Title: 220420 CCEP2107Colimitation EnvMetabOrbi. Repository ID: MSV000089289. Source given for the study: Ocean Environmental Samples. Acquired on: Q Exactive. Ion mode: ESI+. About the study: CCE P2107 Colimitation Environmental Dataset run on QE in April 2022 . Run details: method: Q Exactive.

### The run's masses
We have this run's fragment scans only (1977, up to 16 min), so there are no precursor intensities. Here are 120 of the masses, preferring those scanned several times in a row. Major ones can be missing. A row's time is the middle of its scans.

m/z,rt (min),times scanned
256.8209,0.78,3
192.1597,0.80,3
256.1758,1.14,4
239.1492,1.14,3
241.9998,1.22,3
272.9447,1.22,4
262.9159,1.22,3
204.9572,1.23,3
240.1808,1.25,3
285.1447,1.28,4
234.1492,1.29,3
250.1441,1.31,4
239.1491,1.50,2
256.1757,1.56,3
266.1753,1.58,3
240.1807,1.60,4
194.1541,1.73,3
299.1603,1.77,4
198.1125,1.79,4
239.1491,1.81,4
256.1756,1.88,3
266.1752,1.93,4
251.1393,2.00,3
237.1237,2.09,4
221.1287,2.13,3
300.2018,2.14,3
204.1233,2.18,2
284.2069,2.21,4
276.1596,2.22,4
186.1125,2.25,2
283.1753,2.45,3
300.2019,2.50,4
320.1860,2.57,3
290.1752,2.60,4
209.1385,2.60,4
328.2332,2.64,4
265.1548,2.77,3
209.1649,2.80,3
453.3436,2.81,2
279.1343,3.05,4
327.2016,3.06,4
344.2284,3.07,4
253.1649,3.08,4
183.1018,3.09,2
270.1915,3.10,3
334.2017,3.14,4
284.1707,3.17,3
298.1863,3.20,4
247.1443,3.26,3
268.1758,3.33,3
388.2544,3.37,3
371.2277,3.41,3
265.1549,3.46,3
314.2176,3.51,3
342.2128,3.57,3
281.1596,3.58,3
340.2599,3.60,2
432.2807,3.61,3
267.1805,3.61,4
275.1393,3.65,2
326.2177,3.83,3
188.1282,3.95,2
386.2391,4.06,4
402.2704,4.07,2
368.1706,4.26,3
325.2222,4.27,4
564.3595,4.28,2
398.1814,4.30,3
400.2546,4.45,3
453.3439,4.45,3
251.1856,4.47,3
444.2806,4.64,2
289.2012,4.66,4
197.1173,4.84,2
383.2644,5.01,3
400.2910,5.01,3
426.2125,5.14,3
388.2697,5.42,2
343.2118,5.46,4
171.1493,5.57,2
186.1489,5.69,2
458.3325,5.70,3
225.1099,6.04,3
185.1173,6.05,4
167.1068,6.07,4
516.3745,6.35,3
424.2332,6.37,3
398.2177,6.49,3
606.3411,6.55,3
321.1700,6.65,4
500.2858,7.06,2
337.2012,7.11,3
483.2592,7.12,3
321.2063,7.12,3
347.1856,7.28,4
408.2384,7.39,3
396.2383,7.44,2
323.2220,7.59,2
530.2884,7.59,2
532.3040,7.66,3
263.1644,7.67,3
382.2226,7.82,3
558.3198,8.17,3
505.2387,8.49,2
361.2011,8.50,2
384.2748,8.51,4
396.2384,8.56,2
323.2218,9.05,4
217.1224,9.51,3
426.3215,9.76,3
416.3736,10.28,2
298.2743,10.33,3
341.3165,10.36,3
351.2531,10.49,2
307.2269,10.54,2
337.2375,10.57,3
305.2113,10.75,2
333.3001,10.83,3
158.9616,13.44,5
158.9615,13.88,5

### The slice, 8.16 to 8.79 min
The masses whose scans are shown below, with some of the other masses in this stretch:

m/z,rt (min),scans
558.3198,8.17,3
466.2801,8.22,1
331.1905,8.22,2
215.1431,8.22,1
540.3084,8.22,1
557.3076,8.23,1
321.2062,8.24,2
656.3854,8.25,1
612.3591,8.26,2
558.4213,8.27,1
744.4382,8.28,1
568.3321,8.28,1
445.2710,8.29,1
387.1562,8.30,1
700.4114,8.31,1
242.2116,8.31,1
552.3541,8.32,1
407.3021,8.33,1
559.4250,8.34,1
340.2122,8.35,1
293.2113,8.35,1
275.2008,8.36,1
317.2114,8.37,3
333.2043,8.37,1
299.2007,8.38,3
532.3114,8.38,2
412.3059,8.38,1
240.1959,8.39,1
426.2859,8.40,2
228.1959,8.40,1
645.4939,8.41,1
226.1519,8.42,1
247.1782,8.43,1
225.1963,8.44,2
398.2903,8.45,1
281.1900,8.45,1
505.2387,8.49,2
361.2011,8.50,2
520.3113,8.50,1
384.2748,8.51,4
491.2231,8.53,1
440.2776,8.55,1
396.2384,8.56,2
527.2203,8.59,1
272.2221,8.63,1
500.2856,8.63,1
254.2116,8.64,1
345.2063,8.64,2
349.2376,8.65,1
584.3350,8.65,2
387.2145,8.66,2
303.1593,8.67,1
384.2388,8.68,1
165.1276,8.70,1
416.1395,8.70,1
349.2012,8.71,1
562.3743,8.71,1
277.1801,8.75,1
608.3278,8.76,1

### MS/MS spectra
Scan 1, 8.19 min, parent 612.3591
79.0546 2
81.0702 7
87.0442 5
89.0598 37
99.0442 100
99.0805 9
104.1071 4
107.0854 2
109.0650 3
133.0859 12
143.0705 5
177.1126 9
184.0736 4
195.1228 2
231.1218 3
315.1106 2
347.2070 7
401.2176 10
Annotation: Likely formula C28H50O13 ([M+NH4]+, ion C28H54NO13+). Estimated probability 0.99.
Assigned peaks: 81.0702 C6H9+ | 87.0442 C4H7O2+ | 89.0598 C4H9O2+ | 99.0442 C5H7O2+ | 99.0805 C6H11O+ | 133.0859 C6H13O3+ | 143.0705 C7H11O3+ | 177.1126 C8H17O4+ | 347.2070 C17H31O7+

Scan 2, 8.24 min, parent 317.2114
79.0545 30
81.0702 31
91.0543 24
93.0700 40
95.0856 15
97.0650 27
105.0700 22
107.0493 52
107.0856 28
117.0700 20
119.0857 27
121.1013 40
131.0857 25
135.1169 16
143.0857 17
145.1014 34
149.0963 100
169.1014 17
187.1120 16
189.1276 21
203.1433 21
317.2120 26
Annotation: The ion is C20H29O3+. Estimated probability 1.00.
Assigned peaks: 79.0545 C6H7+ | 81.0702 C6H9+ | 91.0543 C7H7+ | 93.0700 C7H9+ | 95.0856 C7H11+ | 97.0650 C6H9O+ | 105.0700 C8H9+ | 107.0493 C7H7O+ | 107.0856 C8H11+ | 117.0700 C9H9+ | 119.0857 C9H11+ | 121.1013 C9H13+ | 131.0857 C10H11+ | 135.1169 C10H15+ | 143.0857 C11H11+ | 145.1014 C11H13+ | 149.0963 C10H13O+ | 169.1014 C13H13+ | 187.1120 C13H15O+ | 189.1276 C13H17O+ | 203.1433 C14H19O+ | 317.2120 C20H29O3+ (precursor)

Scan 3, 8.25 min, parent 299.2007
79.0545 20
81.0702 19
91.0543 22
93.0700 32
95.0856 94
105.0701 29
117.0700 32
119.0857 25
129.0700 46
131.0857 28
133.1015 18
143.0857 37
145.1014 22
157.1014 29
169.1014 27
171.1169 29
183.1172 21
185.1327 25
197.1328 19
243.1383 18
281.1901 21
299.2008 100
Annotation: The ion is C20H27O2+. Estimated probability 1.00.
Assigned peaks: 79.0545 C6H7+ | 81.0702 C6H9+ | 91.0543 C7H7+ | 93.0700 C7H9+ | 95.0856 C7H11+ | 105.0701 C8H9+ | 117.0700 C9H9+ | 119.0857 C9H11+ | 129.0700 C10H9+ | 131.0857 C10H11+ | 133.1015 C10H13+ | 143.0857 C11H11+ | 145.1014 C11H13+ | 157.1014 C12H13+ | 169.1014 C13H13+ | 171.1169 C13H15+ | 183.1172 C14H15+ | 185.1327 C14H17+ | 197.1328 C15H17+ | 243.1383 C16H19O2+ (C4H8 lost) | 281.1901 C20H25O+ (H2O lost) | 299.2008 C20H27O2+ (precursor)

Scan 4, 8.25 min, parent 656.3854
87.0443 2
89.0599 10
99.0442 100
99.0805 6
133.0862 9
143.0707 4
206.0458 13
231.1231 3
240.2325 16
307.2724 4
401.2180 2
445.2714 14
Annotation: Likely formula C30H54O14 ([M+NH4]+, ion C30H58NO14+). Estimated probability 0.96. Likely class: Carboxylic acids and derivatives.
Assigned peaks: 89.0599 C4H9O2+ | 99.0442 C5H7O2+ | 99.0805 C6H11O+ | 133.0862 C6H13O3+ | 143.0707 C7H11O3+ | 206.0458 C10H8NO4+ | 240.2325 C15H30NO+

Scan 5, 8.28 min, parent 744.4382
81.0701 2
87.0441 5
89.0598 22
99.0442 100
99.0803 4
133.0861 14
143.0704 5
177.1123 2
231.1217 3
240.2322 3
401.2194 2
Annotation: Likely formula C34H62O16 ([M+NH4]+, ion C34H66NO16+). Estimated probability 0.99.
Assigned peaks: 87.0441 C4H7O2+ | 89.0598 C4H9O2+ | 99.0442 C5H7O2+ | 133.0861 C6H13O3+ | 143.0704 C7H11O3+

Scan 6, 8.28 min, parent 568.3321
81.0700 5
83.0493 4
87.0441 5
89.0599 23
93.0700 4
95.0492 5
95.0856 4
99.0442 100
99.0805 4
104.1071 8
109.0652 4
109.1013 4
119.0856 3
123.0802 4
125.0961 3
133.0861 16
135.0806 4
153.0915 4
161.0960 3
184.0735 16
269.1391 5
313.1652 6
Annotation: Likely formula C26H46O12 ([M+NH4]+, ion C26H50NO12+). A better scan would help confirm this. Estimated probability 0.72.
Assigned peaks: 81.0700 C6H9+ | 87.0441 C4H7O2+ | 89.0599 C4H9O2+ | 95.0492 C6H7O+ | 95.0856 C7H11+ | 99.0442 C5H7O2+ | 99.0805 C6H11O+ | 133.0861 C6H13O3+ | 269.1391 C14H21O5+

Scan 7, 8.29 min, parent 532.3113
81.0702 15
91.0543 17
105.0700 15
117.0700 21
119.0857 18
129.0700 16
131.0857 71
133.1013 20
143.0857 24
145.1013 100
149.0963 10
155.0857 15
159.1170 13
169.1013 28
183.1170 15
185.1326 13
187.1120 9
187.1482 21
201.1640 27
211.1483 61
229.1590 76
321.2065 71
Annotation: Likely formula C26H42O10 ([M+NH4]+, ion C26H46NO10+). Estimated probability 0.96.
Assigned peaks: 81.0702 C6H9+ | 91.0543 C7H7+ | 105.0700 C8H9+ | 117.0700 C9H9+ | 119.0857 C9H11+ | 129.0700 C10H9+ | 131.0857 C10H11+ | 133.1013 C10H13+ | 143.0857 C11H11+ | 145.1013 C11H13+ | 149.0963 C10H13O+ | 155.0857 C12H11+ | 159.1170 C12H15+ | 169.1013 C13H13+ | 183.1170 C14H15+ | 185.1326 C14H17+ | 187.1120 C13H15O+ | 187.1482 C14H19+ | 201.1640 C15H21+ | 211.1483 C16H19+ | 229.1590 C16H21O+ | 321.2065 C19H29O4+

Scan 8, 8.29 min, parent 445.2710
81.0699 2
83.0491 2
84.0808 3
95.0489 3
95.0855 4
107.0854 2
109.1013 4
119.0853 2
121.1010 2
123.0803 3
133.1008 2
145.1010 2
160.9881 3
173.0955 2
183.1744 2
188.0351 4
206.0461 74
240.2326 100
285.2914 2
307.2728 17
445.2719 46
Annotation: [M+Na]+ of C20H42N2O5S; probably CCCCCCCCCCCC(=O)NCCC[N+](C)(C)CC(O)CS(=O)(=O)[O-] or a near isomer. Estimated probability 0.76. Likely class: Fatty Acyls.
Assigned peaks: 95.0855 C7H11+ | 109.1013 C8H13+ | 206.0461 C5H13NNaO4S+ | 240.2326 C15H30NO+ | 307.2728 C17H36N2NaO+ | 445.2719 C20H42N2NaO5S+ (precursor)

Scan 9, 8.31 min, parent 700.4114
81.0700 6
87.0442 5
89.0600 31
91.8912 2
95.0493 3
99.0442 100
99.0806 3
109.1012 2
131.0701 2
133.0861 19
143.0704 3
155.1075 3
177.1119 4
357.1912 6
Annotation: Likely formula C32H58O15 ([M+NH4]+, ion C32H62NO15+). Estimated probability 0.98. Likely class: Carboxylic acids and derivatives.
Assigned peaks: 81.0700 C6H9+ | 87.0442 C4H7O2+ | 89.0600 C4H9O2+ | 99.0442 C5H7O2+ | 133.0861 C6H13O3+ | 177.1119 C8H17O4+ | 357.1912 C18H29O7+

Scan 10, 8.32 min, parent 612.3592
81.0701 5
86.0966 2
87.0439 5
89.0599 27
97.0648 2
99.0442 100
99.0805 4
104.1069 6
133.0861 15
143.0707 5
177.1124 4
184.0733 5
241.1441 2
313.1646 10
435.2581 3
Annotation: Likely formula C28H50O13 ([M+NH4]+, ion C28H54NO13+). Estimated probability 0.96.
Assigned peaks: 81.0701 C6H9+ | 87.0439 C4H7O2+ | 89.0599 C4H9O2+ | 99.0442 C5H7O2+ | 133.0861 C6H13O3+ | 143.0707 C7H11O3+ | 313.1646 C16H25O6+

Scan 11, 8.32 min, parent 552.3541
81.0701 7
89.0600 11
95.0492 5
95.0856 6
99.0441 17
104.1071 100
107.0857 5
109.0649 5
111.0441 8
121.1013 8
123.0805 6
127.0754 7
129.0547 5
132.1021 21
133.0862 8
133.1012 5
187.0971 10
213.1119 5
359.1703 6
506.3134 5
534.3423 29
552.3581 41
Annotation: Tentative composition C30H50NO8+. Estimated probability 0.87.
Assigned peaks: 81.0701 C6H9+ | 95.0492 C6H7O+ | 95.0856 C7H11+ | 99.0441 C5H7O2+ | 104.1071 C5H14NO+ | 107.0857 C8H11+ | 109.0649 C7H9O+ | 111.0441 C6H7O2+ | 121.1013 C9H13+ | 123.0805 C8H11O+ | 127.0754 C7H11O2+ | 129.0547 C6H9O3+ | 132.1021 C6H14NO2+ | 133.1012 C10H13+ | 187.0971 C9H15O4+ | 213.1119 C11H17O4+ | 359.1703 C17H27O8+ | 534.3423 C30H48NO7+ (H2O lost) | 552.3581 C30H50NO8+ (precursor)

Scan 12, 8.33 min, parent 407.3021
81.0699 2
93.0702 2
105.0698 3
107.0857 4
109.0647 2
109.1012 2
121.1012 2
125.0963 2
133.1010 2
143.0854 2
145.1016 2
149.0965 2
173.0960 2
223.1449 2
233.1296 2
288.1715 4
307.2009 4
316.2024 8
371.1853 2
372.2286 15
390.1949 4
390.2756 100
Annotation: Tentative composition C22H39N4O3+. Estimated probability 0.76.
Assigned peaks: 390.2756 C22H36N3O3+ (NH3 lost)

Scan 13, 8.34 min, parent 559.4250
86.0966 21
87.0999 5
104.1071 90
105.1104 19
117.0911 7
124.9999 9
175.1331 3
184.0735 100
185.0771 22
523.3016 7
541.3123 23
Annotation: By mass alone: 117.0911 C6H13O2+, 104.1071 C5H14NO+, 86.0966 C5H12N+. Commonly read as 104.1071 (choline), though other structures fit.

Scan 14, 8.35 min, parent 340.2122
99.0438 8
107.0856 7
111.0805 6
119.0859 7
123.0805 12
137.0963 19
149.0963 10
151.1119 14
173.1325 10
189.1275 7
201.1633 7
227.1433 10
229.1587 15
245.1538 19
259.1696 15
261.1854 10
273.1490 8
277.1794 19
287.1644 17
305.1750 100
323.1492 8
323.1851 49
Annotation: Likely formula C18H26O5 ([M+NH4]+, ion C18H30NO5+). Estimated probability 0.98.
Assigned peaks: 99.0438 C5H7O2+ | 107.0856 C8H11+ | 111.0805 C7H11O+ | 119.0859 C9H11+ | 123.0805 C8H11O+ | 137.0963 C9H13O+ | 149.0963 C10H13O+ | 151.1119 C10H15O+ | 173.1325 C13H17+ | 189.1275 C13H17O+ | 201.1633 C15H21+ | 227.1433 C16H19O+ | 229.1587 C16H21O+ | 245.1538 C16H21O2+ | 259.1696 C17H23O2+ | 261.1854 C17H25O2+ (CH5NO3 lost) | 273.1490 C17H21O3+ | 277.1794 C17H25O3+ (CH5NO2 lost) | 287.1644 C18H23O3+ (2 H2O + NH3 lost) | 305.1750 C18H25O4+ (H2O + NH3 lost) | 323.1851 C18H27O5+ (NH3 lost)

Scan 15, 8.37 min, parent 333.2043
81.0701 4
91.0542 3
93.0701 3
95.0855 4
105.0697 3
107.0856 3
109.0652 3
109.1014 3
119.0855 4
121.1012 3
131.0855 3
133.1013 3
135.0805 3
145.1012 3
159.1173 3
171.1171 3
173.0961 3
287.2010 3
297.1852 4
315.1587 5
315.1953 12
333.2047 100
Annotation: Tentative composition C18H30NaO4+. The call may need more than this one scan. Estimated probability 0.66.
Assigned peaks: 81.0701 C6H9+ | 91.0542 C7H7+ | 93.0701 C7H9+ | 95.0855 C7H11+ | 105.0697 C8H9+ | 107.0856 C8H11+ | 109.0652 C7H9O+ | 109.1014 C8H13+ | 119.0855 C9H11+ | 121.1012 C9H13+ | 131.0855 C10H11+ | 133.1013 C10H13+ | 135.0805 C9H11O+ | 145.1012 C11H13+ | 159.1173 C12H15+ | 171.1171 C13H15+ | 173.0961 C12H13O+ | 333.2047 C18H30NaO4+ (precursor)

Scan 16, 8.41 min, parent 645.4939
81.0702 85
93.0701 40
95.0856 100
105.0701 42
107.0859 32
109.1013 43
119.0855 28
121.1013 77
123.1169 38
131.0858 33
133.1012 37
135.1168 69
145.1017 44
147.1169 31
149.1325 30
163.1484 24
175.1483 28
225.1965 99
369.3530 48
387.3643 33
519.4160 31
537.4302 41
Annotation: By mass alone: 163.1484 C12H19+, 149.1325 C11H17+, 147.1169 C11H15+, 145.1017 C11H13+, 135.1168 C10H15+, 133.1012 C10H13+, 131.0858 C10H11+, 123.1169 C9H15+, 121.1013 C9H13+, 119.0855 C9H11+, 109.1013 C8H13+, 107.0859 C8H11+, 105.0701 C8H9+, 95.0856 C7H11+, 93.0701 C7H9+, 81.0702 C6H9+.

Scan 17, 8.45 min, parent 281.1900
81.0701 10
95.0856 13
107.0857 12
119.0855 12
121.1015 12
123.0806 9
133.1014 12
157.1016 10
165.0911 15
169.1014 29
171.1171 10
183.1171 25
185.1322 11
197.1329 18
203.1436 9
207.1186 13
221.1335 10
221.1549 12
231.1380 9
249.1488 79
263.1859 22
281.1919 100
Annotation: Tentative composition C20H25O+. Estimated probability 0.66.
Assigned peaks: 81.0701 C6H9+ | 95.0856 C7H11+ | 107.0857 C8H11+ | 119.0855 C9H11+ | 121.1015 C9H13+ | 123.0806 C8H11O+ | 133.1014 C10H13+ | 157.1016 C12H13+ | 169.1014 C13H13+ | 171.1171 C13H15+ | 183.1171 C14H15+ (C6H10O lost) | 185.1322 C14H17+ (C6H8O lost) | 197.1329 C15H17+ (C5H8O lost) | 203.1436 C14H19O+ (C6H6 lost) | 221.1335 C17H17+ (C3H8O lost) | 281.1919 C20H25O+ (precursor)

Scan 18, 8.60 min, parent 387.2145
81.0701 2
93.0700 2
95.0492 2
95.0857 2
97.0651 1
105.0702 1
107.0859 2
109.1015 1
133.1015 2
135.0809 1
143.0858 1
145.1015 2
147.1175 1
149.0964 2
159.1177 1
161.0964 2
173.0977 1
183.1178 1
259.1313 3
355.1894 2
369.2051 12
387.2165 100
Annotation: Likely formula C21H32O5 ([M+Na]+, ion C21H32NaO5+). Estimated probability 0.85.
Ranked candidates for C21H32O5 [M+Na]+: Tetrahydrocortisone, CC12CCC(O)CC1CCC1C2C(=O)CC2(C)C1CCC2(O)C(=O)CO 0.19 | something else 0.81
Assigned peaks: 81.0701 C6H9+ | 93.0700 C7H9+ | 95.0492 C6H7O+ | 95.0857 C7H11+ | 97.0651 C6H9O+ | 105.0702 C8H9+ | 107.0859 C8H11+ | 109.1015 C8H13+ | 133.1015 C10H13+ | 135.0809 C9H11O+ | 143.0858 C11H11+ | 145.1015 C11H13+ | 147.1175 C11H15+ | 149.0964 C10H13O+ | 159.1177 C12H15+ | 161.0964 C11H13O+ | 183.1178 C14H15+ | 259.1313 C14H20NaO3+ | 355.1894 C20H28NaO4+ (CH4O lost) | 369.2051 C21H30NaO4+ (H2O lost) | 387.2165 C21H32NaO5+ (precursor)

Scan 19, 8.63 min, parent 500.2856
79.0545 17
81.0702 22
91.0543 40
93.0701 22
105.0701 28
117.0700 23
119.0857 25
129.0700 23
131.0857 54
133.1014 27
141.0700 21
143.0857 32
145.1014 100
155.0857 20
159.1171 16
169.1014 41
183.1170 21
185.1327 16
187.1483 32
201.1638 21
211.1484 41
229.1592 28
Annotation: Level 3: related to the [M+NH4]+ ion of a known compound, C=CC1(C)CC(OC(=O)C(=CCOC(C)=O)CO)C(C(=C)C(=O)OC)C(O)C1C(=C)CO, with +C2H6 (+30.0470 Da). Ion C25H42NO9+, neutral C25H38O9. The scaffold is a hypothesis.
Assigned peaks: 79.0545 C6H7+ | 81.0702 C6H9+ | 91.0543 C7H7+ | 93.0701 C7H9+ | 105.0701 C8H9+ | 117.0700 C9H9+ | 119.0857 C9H11+ | 129.0700 C10H9+ | 131.0857 C10H11+ | 133.1014 C10H13+ | 141.0700 C11H9+ | 143.0857 C11H11+ | 145.1014 C11H13+ | 155.0857 C12H11+ | 159.1171 C12H15+ | 183.1170 C14H15+ | 185.1327 C14H17+ | 187.1483 C14H19+ | 201.1638 C15H21+ | 211.1484 C16H19+ | 229.1592 C16H21O+

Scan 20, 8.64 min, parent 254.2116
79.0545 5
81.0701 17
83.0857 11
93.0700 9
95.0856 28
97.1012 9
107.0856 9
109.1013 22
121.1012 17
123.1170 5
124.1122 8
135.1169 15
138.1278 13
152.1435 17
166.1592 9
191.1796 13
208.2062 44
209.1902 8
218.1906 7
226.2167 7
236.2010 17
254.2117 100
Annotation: The ion is C15H28NO2+. Estimated probability 0.99.
Assigned peaks: 79.0545 C6H7+ | 81.0701 C6H9+ | 83.0857 C6H11+ | 93.0700 C7H9+ | 95.0856 C7H11+ | 97.1012 C7H13+ | 107.0856 C8H11+ | 109.1013 C8H13+ | 121.1012 C9H13+ | 123.1170 C9H15+ | 124.1122 C8H14N+ | 135.1169 C10H15+ | 138.1278 C9H16N+ | 152.1435 C10H18N+ | 166.1592 C11H20N+ (C4H8O2 lost) | 191.1796 C14H23+ (CH5NO2 lost) | 208.2062 C14H26N+ (CH2O2 lost) | 209.1902 C14H25O+ (CH3NO lost) | 218.1906 C15H24N+ (2 H2O lost) | 226.2167 C14H28NO+ (CO lost) | 236.2010 C15H26NO+ (H2O lost) | 254.2117 C15H28NO2+ (precursor)

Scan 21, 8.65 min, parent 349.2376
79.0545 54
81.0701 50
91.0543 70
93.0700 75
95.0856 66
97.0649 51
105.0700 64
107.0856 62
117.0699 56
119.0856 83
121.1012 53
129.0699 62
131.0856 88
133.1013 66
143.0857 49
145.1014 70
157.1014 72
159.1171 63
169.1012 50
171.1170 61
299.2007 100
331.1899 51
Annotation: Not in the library, but it fragments like Hydrocortisone (CC12CCC(=O)C=C1CCC1C2C(O)CC2(C)C1CCC2(O)C(=O)CO) offset by -13.9793 = +H2 -O. Ion C21H33O4+, neutral C21H32O4. Treat the relationship as a lead only.
Assigned peaks: 79.0545 C6H7+ | 81.0701 C6H9+ | 91.0543 C7H7+ | 93.0700 C7H9+ | 95.0856 C7H11+ | 97.0649 C6H9O+ | 105.0700 C8H9+ | 107.0856 C8H11+ | 117.0699 C9H9+ | 119.0856 C9H11+ | 121.1012 C9H13+ | 129.0699 C10H9+ | 131.0856 C10H11+ | 133.1013 C10H13+ | 143.0857 C11H11+ | 145.1014 C11H13+ | 157.1014 C12H13+ | 159.1171 C12H15+ | 169.1012 C13H13+ | 171.1170 C13H15+

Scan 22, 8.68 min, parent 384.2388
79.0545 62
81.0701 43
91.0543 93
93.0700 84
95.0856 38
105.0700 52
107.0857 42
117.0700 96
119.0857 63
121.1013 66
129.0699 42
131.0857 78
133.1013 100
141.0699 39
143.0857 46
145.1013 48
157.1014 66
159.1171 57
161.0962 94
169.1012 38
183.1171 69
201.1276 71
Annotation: Likely formula C20H30O6 ([M+NH4]+, ion C20H34NO6+). Estimated probability 0.98.
Assigned peaks: 79.0545 C6H7+ | 81.0701 C6H9+ | 91.0543 C7H7+ | 93.0700 C7H9+ | 95.0856 C7H11+ | 105.0700 C8H9+ | 107.0857 C8H11+ | 117.0700 C9H9+ | 119.0857 C9H11+ | 121.1013 C9H13+ | 129.0699 C10H9+ | 131.0857 C10H11+ | 133.1013 C10H13+ | 141.0699 C11H9+ | 143.0857 C11H11+ | 145.1013 C11H13+ | 157.1014 C12H13+ | 159.1171 C12H15+ | 161.0962 C11H13O+ | 169.1012 C13H13+ | 183.1171 C14H15+ | 201.1276 C14H17O+

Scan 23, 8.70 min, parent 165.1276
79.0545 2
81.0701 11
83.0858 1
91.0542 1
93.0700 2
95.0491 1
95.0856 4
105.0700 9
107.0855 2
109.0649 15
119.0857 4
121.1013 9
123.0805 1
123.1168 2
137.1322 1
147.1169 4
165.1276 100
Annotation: The ion is C11H17O+. Estimated probability 1.00.
Assigned peaks: 79.0545 C6H7+ (C5H10O lost) | 81.0701 C6H9+ (C5H8O lost) | 83.0858 C6H11+ (C5H6O lost) | 91.0542 C7H7+ (C4H10O lost) | 93.0700 C7H9+ (C4H8O lost) | 95.0491 C6H7O+ (C5H10 lost) | 95.0856 C7H11+ (C4H6O lost) | 105.0700 C8H9+ (C3H8O lost) | 107.0855 C8H11+ (C3H6O lost) | 109.0649 C7H9O+ (C4H8 lost) | 119.0857 C9H11+ (C2H6O lost) | 121.1013 C9H13+ (C2H4O lost) | 123.0805 C8H11O+ (C3H6 lost) | 123.1168 C9H15+ (C2H2O lost) | 137.1322 C10H17+ (CO lost) | 147.1169 C11H15+ (H2O lost) | 165.1276 C11H17O+ (precursor)

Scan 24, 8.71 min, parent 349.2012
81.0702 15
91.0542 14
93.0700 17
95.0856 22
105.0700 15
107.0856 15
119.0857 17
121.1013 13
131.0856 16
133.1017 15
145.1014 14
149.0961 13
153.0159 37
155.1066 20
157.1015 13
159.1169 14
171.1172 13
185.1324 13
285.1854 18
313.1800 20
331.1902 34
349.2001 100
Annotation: Likely formula C20H28O5 ([M+H]+, ion C20H29O5+). Estimated probability 0.71.
Assigned peaks: 81.0702 C6H9+ | 91.0542 C7H7+ | 93.0700 C7H9+ | 95.0856 C7H11+ | 105.0700 C8H9+ | 107.0856 C8H11+ | 119.0857 C9H11+ | 121.1013 C9H13+ | 131.0856 C10H11+ | 133.1017 C10H13+ | 145.1014 C11H13+ | 149.0961 C10H13O+ | 155.1066 C9H15O2+ | 157.1015 C12H13+ | 159.1169 C12H15+ | 171.1172 C13H15+ | 185.1324 C14H17+ | 285.1854 C19H25O2+ (CH2O2 + H2O lost) | 313.1800 C20H25O3+ (2 H2O lost) | 331.1902 C20H27O4+ (H2O lost) | 349.2001 C20H29O5+ (precursor)

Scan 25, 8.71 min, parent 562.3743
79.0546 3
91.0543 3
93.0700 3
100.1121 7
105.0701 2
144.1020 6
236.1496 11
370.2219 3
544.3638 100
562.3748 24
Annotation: The ion is C32H52NO7+. Estimated probability 0.99.
Assigned peaks: 100.1121 C6H14N+ | 144.1020 C7H14NO2+ | 236.1496 C10H22NO5+ | 544.3638 C32H50NO6+ (H2O lost) | 562.3748 C32H52NO7+ (precursor)

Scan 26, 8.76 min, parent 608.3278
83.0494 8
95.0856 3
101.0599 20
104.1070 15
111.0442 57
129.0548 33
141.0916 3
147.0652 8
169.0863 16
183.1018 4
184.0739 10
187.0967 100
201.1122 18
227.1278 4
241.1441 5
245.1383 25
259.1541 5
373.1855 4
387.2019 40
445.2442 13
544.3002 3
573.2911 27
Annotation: Likely formula C28H46O13 ([M+NH4]+, ion C28H50NO13+). Estimated probability 0.98.
Assigned peaks: 83.0494 C5H7O+ | 101.0599 C5H9O2+ | 111.0442 C6H7O2+ | 129.0548 C6H9O3+ | 147.0652 C6H11O4+ | 169.0863 C9H13O3+ | 183.1018 C10H15O3+ | 187.0967 C9H15O4+ | 201.1122 C10H17O4+ | 241.1441 C13H21O4+ | 245.1383 C12H21O5+ | 259.1541 C13H23O5+ | 373.1855 C18H29O8+ | 387.2019 C19H31O8+ | 445.2442 C22H37O9+ | 573.2911 C28H45O12+ (H2O + NH3 lost)

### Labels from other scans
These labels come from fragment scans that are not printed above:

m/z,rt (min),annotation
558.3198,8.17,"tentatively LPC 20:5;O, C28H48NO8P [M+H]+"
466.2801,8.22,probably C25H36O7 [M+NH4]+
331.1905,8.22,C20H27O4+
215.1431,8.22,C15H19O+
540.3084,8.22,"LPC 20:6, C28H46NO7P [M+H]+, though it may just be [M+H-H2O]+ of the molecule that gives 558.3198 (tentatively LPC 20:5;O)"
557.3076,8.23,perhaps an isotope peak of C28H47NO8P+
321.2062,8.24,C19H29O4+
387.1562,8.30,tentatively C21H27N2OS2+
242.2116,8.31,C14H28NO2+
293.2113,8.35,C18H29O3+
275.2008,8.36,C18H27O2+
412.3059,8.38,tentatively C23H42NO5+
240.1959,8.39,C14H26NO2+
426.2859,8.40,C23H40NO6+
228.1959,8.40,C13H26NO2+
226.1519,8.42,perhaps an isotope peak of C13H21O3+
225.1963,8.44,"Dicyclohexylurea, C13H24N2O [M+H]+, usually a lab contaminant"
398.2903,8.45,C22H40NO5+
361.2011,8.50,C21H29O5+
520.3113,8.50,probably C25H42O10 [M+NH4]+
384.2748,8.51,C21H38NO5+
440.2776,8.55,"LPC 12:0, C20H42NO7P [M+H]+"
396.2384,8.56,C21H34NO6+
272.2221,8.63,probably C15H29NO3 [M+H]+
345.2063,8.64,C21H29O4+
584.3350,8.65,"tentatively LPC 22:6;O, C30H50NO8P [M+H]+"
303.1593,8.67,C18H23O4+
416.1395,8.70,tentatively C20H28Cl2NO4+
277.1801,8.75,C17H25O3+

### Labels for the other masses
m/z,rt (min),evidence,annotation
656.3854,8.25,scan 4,"probably C30H54O14 [M+NH4]+, in a PEG-type series, so probably a contaminant"
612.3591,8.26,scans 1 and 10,"probably C28H50O13 [M+NH4]+, in a PEG-type series, so probably a contaminant"
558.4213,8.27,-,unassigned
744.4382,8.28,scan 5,"probably C34H62O16 [M+NH4]+, in a PEG-type series, so probably a contaminant"
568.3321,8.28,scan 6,"probably C26H46O12 [M+NH4]+, in a PEG-type series, so probably a contaminant"
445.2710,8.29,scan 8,"likely CCCCCCCCCCCC(=O)NCCC[N+](C)(C)CC(O)CS(=O)(=O)[O-] or an isomer, C20H42N2O5S [M+Na]+, usually a lab contaminant"
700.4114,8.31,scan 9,"probably C32H58O15 [M+NH4]+, in a PEG-type series, so probably a contaminant"
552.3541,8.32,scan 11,tentatively C30H50NO8+
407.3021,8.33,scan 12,tentatively C22H39N4O3+
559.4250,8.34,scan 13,unassigned
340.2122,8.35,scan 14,probably C18H26O5 [M+NH4]+
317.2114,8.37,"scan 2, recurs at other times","C20H29O3+ (perhaps background, or a peak's tail)"
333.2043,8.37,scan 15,tentatively C18H30NaO4+
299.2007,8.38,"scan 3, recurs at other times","C20H27O2+ (perhaps background, or a peak's tail)"
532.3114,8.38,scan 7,probably C26H42O10 [M+NH4]+
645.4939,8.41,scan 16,unassigned
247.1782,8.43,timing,"probably [M+Na]+ of the molecule that gives 225.1963 (Dicyclohexylurea), usually a lab contaminant"
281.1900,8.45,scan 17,tentatively C20H25O+
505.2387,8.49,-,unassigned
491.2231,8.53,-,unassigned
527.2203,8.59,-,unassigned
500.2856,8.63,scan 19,probably C25H38O9 [M+NH4]+
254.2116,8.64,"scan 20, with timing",probably [M+H-H2O]+ of the molecule that gives 272.2221 (C15H29NO3)
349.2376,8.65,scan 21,C21H33O4+
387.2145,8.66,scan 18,probably C21H32O5 [M+Na]+
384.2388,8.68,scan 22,probably C20H30O6 [M+NH4]+
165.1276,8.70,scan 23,C11H17O+
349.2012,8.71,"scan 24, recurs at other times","probably C20H28O5 [M+H]+ (perhaps background, or a peak's tail)"
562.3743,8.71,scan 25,C32H52NO7+
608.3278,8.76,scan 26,probably C28H46O13 [M+NH4]+

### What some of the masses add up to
- At 8.44 min, 2 masses probably come from one molecule, Dicyclohexylurea (C13H24N2O), usually a lab contaminant: 225.1963 [M+H]+ and 247.1782 [M+Na]+.
- At 8.63 min, 2 masses probably come from one molecule, C15H29NO3: 272.2221 [M+H]+ and 254.2116 [M+H-H2O]+.